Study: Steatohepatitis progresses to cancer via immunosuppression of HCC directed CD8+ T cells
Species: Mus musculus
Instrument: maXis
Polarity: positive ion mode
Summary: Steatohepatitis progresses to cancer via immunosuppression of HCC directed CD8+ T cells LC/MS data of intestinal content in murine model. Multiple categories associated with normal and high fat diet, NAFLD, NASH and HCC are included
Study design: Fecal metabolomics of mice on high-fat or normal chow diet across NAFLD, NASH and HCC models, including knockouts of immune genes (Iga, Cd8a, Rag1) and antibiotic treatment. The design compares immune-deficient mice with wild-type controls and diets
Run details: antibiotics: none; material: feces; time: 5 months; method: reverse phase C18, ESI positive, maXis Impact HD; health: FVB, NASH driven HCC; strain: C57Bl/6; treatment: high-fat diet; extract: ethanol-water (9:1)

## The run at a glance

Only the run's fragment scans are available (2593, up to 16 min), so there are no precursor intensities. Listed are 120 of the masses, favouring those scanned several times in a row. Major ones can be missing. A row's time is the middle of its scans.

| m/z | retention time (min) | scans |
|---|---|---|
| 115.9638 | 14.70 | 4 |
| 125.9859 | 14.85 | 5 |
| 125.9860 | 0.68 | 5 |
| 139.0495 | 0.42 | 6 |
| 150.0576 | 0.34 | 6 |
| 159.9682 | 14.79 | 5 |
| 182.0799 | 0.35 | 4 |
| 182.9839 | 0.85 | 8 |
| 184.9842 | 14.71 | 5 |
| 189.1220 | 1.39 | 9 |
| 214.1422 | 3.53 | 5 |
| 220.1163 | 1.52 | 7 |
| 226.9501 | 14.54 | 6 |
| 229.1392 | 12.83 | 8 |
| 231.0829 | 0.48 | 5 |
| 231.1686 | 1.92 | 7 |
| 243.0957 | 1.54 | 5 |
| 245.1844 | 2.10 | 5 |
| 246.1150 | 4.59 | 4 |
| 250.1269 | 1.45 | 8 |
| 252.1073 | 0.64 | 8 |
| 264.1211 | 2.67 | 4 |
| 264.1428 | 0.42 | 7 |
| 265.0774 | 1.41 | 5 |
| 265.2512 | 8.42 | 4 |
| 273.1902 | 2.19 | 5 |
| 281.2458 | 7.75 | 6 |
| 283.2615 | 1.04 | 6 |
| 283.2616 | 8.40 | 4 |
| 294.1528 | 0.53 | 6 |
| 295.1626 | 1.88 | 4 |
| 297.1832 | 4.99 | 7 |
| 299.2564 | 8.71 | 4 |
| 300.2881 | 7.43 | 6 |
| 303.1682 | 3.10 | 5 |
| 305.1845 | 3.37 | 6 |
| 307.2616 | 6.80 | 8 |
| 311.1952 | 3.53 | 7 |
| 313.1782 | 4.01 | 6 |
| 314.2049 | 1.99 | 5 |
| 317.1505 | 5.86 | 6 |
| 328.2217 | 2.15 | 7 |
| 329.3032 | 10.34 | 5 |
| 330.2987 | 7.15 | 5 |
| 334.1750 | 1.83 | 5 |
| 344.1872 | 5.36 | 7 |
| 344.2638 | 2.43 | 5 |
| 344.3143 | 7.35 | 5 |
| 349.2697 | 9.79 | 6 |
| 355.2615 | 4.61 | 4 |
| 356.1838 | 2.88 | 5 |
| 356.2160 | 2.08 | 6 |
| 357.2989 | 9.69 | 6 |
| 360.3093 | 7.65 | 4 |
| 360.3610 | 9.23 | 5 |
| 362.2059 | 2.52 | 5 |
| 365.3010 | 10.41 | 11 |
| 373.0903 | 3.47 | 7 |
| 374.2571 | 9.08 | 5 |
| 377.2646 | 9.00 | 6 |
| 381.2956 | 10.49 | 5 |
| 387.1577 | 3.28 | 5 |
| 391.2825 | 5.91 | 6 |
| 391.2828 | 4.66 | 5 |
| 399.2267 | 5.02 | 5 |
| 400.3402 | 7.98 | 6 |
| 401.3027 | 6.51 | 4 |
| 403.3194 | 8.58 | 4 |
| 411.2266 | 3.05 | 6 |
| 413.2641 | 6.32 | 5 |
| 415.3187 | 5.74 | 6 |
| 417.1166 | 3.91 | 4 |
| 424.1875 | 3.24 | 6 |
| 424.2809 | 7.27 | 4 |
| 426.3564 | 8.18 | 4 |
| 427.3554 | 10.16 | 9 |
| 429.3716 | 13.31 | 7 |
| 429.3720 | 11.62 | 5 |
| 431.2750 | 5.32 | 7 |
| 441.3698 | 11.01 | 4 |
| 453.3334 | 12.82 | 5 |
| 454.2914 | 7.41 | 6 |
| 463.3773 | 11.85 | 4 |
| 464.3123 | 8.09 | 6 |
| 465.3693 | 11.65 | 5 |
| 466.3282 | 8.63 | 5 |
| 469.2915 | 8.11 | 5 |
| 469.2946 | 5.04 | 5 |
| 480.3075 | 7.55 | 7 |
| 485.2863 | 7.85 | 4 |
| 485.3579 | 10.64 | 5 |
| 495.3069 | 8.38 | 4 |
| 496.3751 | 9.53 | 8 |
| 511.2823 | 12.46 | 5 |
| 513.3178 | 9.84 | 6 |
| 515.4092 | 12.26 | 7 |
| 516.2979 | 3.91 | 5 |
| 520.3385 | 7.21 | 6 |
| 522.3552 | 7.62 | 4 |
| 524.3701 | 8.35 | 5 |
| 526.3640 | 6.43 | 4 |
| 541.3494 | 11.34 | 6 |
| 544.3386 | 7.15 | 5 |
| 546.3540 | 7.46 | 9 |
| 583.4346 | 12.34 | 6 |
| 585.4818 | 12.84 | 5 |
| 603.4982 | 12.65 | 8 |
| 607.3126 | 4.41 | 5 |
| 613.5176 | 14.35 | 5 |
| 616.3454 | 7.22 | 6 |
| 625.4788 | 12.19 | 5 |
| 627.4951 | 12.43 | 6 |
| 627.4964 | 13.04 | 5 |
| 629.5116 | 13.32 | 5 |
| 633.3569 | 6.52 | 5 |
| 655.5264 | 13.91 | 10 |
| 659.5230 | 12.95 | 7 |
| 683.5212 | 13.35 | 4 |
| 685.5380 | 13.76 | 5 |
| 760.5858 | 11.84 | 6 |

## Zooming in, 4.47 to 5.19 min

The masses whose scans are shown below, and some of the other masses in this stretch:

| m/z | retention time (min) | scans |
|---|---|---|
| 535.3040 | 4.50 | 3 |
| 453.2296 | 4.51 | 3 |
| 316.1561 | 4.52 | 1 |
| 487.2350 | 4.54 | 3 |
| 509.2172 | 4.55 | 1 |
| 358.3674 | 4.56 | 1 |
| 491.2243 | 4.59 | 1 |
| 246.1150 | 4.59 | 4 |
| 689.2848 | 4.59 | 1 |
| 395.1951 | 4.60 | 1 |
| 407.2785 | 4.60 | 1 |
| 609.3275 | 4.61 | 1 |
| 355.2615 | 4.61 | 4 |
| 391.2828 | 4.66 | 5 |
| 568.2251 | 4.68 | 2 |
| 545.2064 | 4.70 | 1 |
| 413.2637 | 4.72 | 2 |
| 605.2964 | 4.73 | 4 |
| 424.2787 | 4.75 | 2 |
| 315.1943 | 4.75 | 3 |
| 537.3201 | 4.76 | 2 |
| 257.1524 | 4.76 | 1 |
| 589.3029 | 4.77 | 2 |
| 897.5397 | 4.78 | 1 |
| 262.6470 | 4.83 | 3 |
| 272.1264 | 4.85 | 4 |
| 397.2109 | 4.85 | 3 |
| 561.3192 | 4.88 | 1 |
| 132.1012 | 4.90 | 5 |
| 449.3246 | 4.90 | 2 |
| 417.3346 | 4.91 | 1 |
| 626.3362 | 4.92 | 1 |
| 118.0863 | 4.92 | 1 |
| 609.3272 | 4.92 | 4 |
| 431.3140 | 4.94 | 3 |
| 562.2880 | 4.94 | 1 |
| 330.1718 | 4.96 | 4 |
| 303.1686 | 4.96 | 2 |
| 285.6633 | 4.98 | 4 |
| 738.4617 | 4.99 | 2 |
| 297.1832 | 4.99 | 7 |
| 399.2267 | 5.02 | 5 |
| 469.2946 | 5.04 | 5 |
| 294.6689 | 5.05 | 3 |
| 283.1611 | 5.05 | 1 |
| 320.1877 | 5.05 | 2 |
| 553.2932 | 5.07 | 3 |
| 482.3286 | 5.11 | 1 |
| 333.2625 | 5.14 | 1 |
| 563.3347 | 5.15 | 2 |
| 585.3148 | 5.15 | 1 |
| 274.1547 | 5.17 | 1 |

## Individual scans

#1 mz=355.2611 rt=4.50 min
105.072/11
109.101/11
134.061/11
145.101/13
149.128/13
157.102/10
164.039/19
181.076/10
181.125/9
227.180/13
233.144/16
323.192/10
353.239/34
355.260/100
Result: The ion is C24H35O2+. This scan alone may not settle the call.

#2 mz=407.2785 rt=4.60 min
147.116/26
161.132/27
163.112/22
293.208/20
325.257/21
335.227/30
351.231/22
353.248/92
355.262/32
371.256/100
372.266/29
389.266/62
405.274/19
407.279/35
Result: The ion is C24H39O5+. Estimated probability 0.99. Class: Steroids and steroid derivatives.
Peak assignments:
  147.116 C11H15+
  161.132 C12H17+
  163.112 C11H15O+
  293.208 C18H29O3+
  353.248 C24H33O2+ (loss of 3 H2O)
  371.256 C24H35O3+ (loss of 2 H2O)
  389.266 C24H37O4+ (loss of H2O)

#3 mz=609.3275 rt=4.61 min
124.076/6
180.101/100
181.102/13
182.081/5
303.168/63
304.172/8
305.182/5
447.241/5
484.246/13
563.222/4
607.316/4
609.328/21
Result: C33H45N4O7+; most likely C33H44N4O7 as [M+H]+. No structure assigned. Estimated probability 0.84. Class: Tetrapyrroles and derivatives.
Peak assignments:
  124.076 C7H10NO+
  180.101 C10H14NO2+
  182.081 C9H12NO3+
  303.168 C17H23N2O3+
  609.328 C33H45N4O7+ (precursor)

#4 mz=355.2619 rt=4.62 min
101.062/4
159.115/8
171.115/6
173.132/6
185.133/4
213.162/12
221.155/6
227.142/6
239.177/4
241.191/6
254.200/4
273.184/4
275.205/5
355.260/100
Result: Tentative composition C24H35O2+. May be an in-source fragment. Estimated probability 0.68.
Peak assignments:
  159.115 C12H15+
  171.115 C13H15+
  173.132 C13H17+
  213.162 C16H21+
  227.142 C16H19O+
  239.177 C18H23+
  241.191 C18H25+
  273.184 C18H25O2+ (loss of C6H10)
  355.260 C24H35O2+ (precursor)

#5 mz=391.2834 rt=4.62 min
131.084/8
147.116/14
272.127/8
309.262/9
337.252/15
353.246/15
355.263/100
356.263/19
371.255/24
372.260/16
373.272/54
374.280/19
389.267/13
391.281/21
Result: The ion is C24H39O4+. Estimated probability 1.00. Class: Steroids and steroid derivatives.
Peak assignments:
  131.084 C10H11+
  147.116 C11H15+
  337.252 C24H33O+ (loss of 3 H2O)
  355.263 C24H35O2+ (loss of 2 H2O)
  373.272 C24H37O3+ (loss of H2O)
  391.281 C24H39O4+ (precursor)

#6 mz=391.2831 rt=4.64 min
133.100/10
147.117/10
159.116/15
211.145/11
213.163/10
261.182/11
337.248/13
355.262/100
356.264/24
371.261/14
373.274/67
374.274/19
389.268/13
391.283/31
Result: The ion is C24H39O4+. Estimated probability 1.00. Class: Steroids and steroid derivatives.
Peak assignments:
  133.100 C10H13+
  147.117 C11H15+
  159.116 C12H15+
  211.145 C16H19+
  213.163 C16H21+
  261.182 C17H25O2+
  337.248 C24H33O+ (loss of 3 H2O)
  355.262 C24H35O2+ (loss of 2 H2O)
  373.274 C24H37O3+ (loss of H2O)
  391.283 C24H39O4+ (precursor)

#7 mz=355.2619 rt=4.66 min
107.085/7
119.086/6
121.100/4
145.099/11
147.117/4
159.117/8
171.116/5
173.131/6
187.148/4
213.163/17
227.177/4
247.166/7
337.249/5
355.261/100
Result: The ion is C24H35O2+. Estimated probability 1.00. Class: Steroids and steroid derivatives. May be an in-source fragment.
Peak assignments:
  107.085 C8H11+
  119.086 C9H11+
  121.100 C9H13+
  145.099 C11H13+
  147.117 C11H15+
  159.117 C12H15+
  171.116 C13H15+
  173.131 C13H17+
  187.148 C14H19+
  213.163 C16H21+
  227.177 C17H23+
  247.166 C16H23O2+
  337.249 C24H33O+ (loss of H2O)
  355.261 C24H35O2+ (precursor)

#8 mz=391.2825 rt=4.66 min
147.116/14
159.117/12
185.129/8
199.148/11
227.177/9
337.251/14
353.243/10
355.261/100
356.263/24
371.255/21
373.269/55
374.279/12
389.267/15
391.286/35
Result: The ion is C24H39O4+. Estimated probability 1.00. Class: Steroids and steroid derivatives.
Peak assignments:
  147.116 C11H15+
  159.117 C12H15+
  199.148 C15H19+
  227.177 C17H23+
  337.251 C24H33O+ (loss of 3 H2O)
  355.261 C24H35O2+ (loss of 2 H2O)
  373.269 C24H37O3+ (loss of H2O)
  391.286 C24H39O4+ (precursor)

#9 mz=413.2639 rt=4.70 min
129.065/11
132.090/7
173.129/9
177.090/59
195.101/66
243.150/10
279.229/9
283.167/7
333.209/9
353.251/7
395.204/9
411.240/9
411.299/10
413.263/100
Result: Tentative composition C24H38NaO4+. This scan alone may not settle the call. Estimated probability 0.73.
Peak assignments:
  177.090 C11H13O2+
  195.101 C11H15O3+
  283.167 C17H24NaO2+
  413.263 C24H38NaO4+ (precursor)
Candidates for C24H38O4 [M+Na]+, with the chance of each:
  Apocholic acid, CC(CCC(=O)O)C1CCC2=C3CCC4CC(O)CCC4(C)C3CC(O)C21C: 0.12
  something else: 0.88

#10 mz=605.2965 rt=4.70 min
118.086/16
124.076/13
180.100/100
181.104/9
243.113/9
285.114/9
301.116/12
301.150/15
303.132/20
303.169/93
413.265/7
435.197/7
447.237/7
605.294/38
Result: C33H41N4O7+; most likely C33H40N4O7 as [M+H]+. No structure assigned. Estimated probability 0.85. Class: Tetrapyrroles and derivatives.
Peak assignments:
  118.086 C5H12NO2+
  124.076 C7H10NO+
  180.100 C10H14NO2+
  285.114 C18H13N4+
  301.116 C16H17N2O4+
  303.132 C16H19N2O4+
  435.197 C24H27N4O4+
  605.294 C33H41N4O7+ (precursor)

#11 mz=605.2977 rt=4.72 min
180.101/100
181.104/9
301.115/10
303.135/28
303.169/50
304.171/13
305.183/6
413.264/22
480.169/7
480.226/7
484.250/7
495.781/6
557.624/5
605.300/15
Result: C33H41N4O7+; most likely C33H40N4O7 as [M+H]+. No structure assigned. Estimated probability 0.84. Class: Tetrapyrroles and derivatives. This scan alone may not settle the call.
Peak assignments:
  180.101 C10H14NO2+
  303.169 C17H23N2O3+
  480.169 C25H26N3O7+
  480.226 C30H30N3O3+
  484.250 C31H34NO4+
  605.300 C33H41N4O7+ (precursor)

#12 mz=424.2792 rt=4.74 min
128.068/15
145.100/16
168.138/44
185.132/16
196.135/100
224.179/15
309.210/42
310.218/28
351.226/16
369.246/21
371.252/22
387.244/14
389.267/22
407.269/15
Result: The ion is C22H38N3O5+. This scan alone may not settle the call.

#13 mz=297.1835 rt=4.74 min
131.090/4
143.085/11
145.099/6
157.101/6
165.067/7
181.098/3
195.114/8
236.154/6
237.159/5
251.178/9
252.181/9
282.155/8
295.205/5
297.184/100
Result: Tentative composition C20H25O2+.

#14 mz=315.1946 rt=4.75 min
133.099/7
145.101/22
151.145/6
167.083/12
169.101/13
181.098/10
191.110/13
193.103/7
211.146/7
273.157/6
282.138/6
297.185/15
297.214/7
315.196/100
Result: C20H27O3+; most likely C20H26O3 as [M+H]+. No structure assigned. Estimated probability 0.75.
Peak assignments:
  133.099 C10H13+
  145.101 C11H13+
  151.145 C11H19+
  167.083 C13H11+
  169.101 C13H13+
  211.146 C16H19+
  297.185 C20H25O2+ (loss of H2O)
  315.196 C20H27O3+ (precursor)

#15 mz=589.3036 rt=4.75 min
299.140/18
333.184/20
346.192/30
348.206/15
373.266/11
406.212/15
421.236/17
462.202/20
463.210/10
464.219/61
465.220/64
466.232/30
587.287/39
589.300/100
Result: C33H41N4O6+; most likely C33H40N4O6 as [M+H]+. No structure assigned. Estimated probability 0.95. Class: Tetrapyrroles and derivatives.
Peak assignments:
  299.140 C22H19O+
  333.184 C23H25O2+
  348.206 C22H26N3O+
  463.210 C28H31O6+
  465.220 C28H33O6+
  589.300 C33H41N4O6+ (precursor)
Candidates for C33H40N4O6 [M+H]+, with the chance of each:
  CC=C1C(=Cc2[nH]c(C=C3N=C(CC4NC(=O)C(CC)=C4C)C(C)=C3CCC(=O)O)c(CCC(=O)O)c2C)NC(=O)C1C (in silico): 0.11
  something else: 0.89

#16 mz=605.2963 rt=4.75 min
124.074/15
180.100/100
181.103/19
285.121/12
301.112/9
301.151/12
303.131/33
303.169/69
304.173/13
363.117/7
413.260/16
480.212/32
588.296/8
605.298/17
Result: C33H41N4O7+; most likely C33H40N4O7 as [M+H]+. No structure assigned. Estimated probability 0.83. Class: Tetrapyrroles and derivatives.
Peak assignments:
  124.074 C7H10NO+
  285.121 C16H17N2O3+
  301.112 C11H17N4O6+
  303.169 C17H23N2O3+
  605.298 C33H41N4O7+ (precursor)

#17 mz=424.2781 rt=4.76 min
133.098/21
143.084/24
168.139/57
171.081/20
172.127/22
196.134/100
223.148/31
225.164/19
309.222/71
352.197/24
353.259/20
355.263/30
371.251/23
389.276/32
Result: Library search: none. Formula: undetermined. Small ions: 168.139 C10H18NO+.

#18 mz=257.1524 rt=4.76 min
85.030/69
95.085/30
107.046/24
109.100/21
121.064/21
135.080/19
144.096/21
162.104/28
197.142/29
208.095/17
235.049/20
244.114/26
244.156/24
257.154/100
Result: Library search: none. Formula: undetermined. Small ions: 85.030 C4H5O2+.

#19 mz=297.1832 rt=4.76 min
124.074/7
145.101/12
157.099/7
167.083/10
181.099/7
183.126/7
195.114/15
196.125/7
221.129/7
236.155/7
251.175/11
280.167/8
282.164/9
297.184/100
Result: Tentative composition C20H25O2+.

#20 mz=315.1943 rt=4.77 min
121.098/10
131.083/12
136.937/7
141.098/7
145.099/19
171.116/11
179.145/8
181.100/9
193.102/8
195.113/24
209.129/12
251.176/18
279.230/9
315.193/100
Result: C20H27O3+; most likely C20H26O3 as [M+H]+. No structure assigned.

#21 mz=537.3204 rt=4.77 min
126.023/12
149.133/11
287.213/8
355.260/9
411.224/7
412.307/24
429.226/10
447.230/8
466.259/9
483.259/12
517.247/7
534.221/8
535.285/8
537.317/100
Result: C25H49N2O8S+; most likely C25H48N2O8S as [M+H]+. No structure assigned. Estimated probability 0.86. Class: Fatty Acyls. This scan alone may not settle the call.
Peak assignments:
  149.133 C11H17+
  412.307 C23H42NO5+
  466.259 C25H40NO5S+
  537.317 C25H49N2O8S+ (precursor)
Candidates for C25H48N2O8S [M+H]+, with the chance of each:
  C[N+](C)(C)CC(CC(=O)[O-])OC(=O)CCCCCCCCCCCCCCC(=O)NCCS(=O)(=O)O (in silico): 0.18
  something else: 0.82

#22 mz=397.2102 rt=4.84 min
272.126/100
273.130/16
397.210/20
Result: The ion is C23H29N2O4+. Estimated probability 0.97.
Peak assignments:
  272.126 C16H18NO3+
  397.210 C23H29N2O4+ (precursor)

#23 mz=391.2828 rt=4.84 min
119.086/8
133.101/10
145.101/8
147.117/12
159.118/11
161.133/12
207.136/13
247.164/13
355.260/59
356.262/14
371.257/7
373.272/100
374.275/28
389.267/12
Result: The ion is C24H39O4+. Estimated probability 1.00. Class: Steroids and steroid derivatives.
Peak assignments:
  119.086 C9H11+
  133.101 C10H13+
  145.101 C11H13+
  147.117 C11H15+
  161.133 C12H17+
  207.136 C13H19O2+
  355.260 C24H35O2+ (loss of 2 H2O)
  373.272 C24H37O3+ (loss of H2O)

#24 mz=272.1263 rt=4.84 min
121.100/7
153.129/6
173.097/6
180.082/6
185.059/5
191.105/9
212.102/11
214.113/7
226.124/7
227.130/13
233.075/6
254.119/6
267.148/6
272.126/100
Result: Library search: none. Formula: undetermined. Precursor loses C2H4O2 to 212.102.

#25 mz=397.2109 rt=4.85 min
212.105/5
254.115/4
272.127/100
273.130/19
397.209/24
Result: The ion is C23H29N2O4+. Estimated probability 0.97.
Peak assignments:
  212.105 C14H14NO+
  254.115 C16H16NO2+
  272.127 C16H18NO3+
  397.209 C23H29N2O4+ (precursor)

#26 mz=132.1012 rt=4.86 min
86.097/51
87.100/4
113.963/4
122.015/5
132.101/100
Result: C6H14NO2+; most likely C6H13NO2 as [M+H]+. No structure assigned. Estimated probability 0.87. Class: Carboxylic acids and derivatives.
Peak assignments:
  86.097 C5H12N+ (loss of CH2O2)
  132.101 C6H14NO2+ (precursor)
Candidates for C6H13NO2 [M+H]+, with the chance of each:
  Isoleucine, CCC(C)C(N)C(=O)O: 0.16
  Leucine, CC(C)CC(N)C(=O)O: 0.05
  something else: 0.79

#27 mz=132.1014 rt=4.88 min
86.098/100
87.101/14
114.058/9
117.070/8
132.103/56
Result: The ion is C6H14NO2+.

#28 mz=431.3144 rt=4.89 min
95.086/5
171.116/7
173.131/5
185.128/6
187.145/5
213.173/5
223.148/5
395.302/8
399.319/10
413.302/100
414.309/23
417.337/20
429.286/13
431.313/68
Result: The ion is C27H43O4+. Estimated probability 0.96.
Peak assignments:
  95.086 C7H11+
  171.116 C13H15+
  173.131 C13H17+
  223.148 C17H19+
  413.302 C27H41O3+ (loss of H2O)
  431.313 C27H43O4+ (precursor)

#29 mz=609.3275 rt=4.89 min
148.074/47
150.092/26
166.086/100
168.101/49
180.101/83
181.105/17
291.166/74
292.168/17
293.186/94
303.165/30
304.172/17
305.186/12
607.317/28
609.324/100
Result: C33H45N4O7+; most likely C33H44N4O7 as [M+H]+. No structure assigned. Estimated probability 0.79.
Peak assignments:
  148.074 C9H10NO+
  150.092 C9H12NO+
  166.086 C9H12NO2+
  168.101 C9H14NO2+
  180.101 C10H14NO2+
  304.172 C14H26NO6+
  609.324 C33H45N4O7+ (precursor)

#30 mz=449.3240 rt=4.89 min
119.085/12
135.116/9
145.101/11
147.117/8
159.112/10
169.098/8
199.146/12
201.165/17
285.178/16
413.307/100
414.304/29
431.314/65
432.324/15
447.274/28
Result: The ion is C27H45O5+. Estimated probability 0.95.
Peak assignments:
  119.085 C9H11+
  135.116 C10H15+
  145.101 C11H13+
  147.117 C11H15+
  199.146 C15H19+
  201.165 C15H21+
  413.307 C27H41O3+ (loss of 2 H2O)
  431.314 C27H43O4+ (loss of H2O)

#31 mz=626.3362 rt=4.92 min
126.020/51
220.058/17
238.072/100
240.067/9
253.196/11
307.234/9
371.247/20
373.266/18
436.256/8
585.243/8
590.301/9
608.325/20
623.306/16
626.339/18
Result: Best formula C34H40FN9O2 as [M+H]+; not identified further.
Peak assignments:
  240.067 C12H7FN5+
  608.325 C34H39FN9O+ (loss of H2O)
  626.339 C34H41FN9O2+ (precursor)

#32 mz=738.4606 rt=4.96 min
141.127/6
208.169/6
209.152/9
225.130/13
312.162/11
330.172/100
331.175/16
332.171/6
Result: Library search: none. Candidate ion formulas, none certain: C36H68NO14+, score 0.14; C43H64NO9+, score 0.13.

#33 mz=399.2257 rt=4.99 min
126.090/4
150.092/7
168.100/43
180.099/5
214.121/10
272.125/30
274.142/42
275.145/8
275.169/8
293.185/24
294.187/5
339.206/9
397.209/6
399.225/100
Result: C23H31N2O4+; most likely C23H30N2O4 as [M+H]+. No structure assigned. Estimated probability 0.92.
Peak assignments:
  126.090 C7H12NO+
  150.092 C9H12NO+
  168.100 C9H14NO2+
  180.099 C10H14NO2+
  214.121 C14H16NO+
  272.125 C16H18NO3+
  274.142 C16H20NO3+
  339.206 C21H27N2O2+ (loss of C2H4O2)
  399.225 C23H31N2O4+ (precursor)

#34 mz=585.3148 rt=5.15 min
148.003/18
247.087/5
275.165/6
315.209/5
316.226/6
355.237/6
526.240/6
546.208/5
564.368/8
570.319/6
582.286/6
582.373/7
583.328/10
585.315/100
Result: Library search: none. Formula: undetermined. Precursor loses C3H9N to 526.240.

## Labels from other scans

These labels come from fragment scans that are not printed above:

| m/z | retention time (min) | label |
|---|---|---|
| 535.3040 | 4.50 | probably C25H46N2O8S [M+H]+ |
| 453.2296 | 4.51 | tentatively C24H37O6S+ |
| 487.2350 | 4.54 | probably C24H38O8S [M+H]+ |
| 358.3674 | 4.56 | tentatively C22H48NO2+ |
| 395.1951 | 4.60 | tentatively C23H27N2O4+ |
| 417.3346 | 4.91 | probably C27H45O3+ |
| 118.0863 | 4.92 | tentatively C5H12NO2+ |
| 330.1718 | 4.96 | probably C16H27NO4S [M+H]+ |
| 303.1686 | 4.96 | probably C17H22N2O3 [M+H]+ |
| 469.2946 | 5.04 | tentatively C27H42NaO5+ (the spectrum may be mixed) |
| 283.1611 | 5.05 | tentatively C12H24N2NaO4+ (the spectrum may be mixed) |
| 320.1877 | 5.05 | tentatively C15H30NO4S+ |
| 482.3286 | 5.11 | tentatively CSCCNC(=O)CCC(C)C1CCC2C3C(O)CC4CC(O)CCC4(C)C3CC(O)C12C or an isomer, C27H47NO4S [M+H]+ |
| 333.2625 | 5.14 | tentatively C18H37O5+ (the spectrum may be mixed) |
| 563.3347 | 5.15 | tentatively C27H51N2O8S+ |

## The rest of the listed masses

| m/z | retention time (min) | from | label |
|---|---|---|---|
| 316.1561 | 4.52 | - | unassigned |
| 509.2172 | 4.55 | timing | probably [M+Na]+ of the molecule that gives 487.2350 (C24H38O8S) |
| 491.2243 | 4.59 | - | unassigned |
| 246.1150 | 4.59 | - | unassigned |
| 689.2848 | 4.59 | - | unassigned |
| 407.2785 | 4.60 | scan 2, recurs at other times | C24H39O5+ (perhaps background, or a peak's tail) |
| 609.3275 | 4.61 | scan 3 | probably C33H44N4O7 [M+H]+ |
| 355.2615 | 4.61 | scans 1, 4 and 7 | probably C24H35O2+ |
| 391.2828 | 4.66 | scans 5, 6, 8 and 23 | C24H39O4+ |
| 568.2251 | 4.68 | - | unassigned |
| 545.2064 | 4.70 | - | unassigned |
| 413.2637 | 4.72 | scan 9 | tentatively C24H38NaO4+ |
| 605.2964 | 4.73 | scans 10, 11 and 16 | probably C33H40N4O7 [M+H]+ |
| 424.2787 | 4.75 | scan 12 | probably C22H38N3O5+ |
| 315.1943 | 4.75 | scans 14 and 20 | probably C20H26O3 [M+H]+ |
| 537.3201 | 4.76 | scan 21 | probably C25H48N2O8S [M+H]+ |
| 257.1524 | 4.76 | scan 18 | unassigned |
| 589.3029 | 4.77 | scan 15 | probably C33H40N4O6 [M+H]+ |
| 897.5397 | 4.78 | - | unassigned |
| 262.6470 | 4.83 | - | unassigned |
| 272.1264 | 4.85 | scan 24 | unassigned |
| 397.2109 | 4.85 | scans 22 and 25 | C23H29N2O4+ |
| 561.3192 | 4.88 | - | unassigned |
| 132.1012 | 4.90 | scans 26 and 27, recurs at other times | probably C6H13NO2 [M+H]+ (perhaps background, or a peak's tail) |
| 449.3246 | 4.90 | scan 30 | C27H45O5+ |
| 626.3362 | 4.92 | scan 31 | probably C34H40FN9O2 [M+H]+ |
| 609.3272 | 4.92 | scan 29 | probably C33H44N4O7 [M+H]+ |
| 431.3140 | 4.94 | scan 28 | C27H43O4+ |
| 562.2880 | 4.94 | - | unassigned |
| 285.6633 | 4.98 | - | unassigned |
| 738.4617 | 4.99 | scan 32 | unassigned |
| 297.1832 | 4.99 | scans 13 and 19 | tentatively C20H25O2+ |
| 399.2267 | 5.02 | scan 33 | probably C23H30N2O4 [M+H]+ |
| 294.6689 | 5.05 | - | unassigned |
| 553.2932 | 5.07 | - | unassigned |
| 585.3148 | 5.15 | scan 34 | unassigned |
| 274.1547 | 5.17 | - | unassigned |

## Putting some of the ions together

- At 4.54 min, 2 masses probably come from one molecule, C24H38O8S: 487.2350 [M+H]+ and 509.2172 [M+Na]+.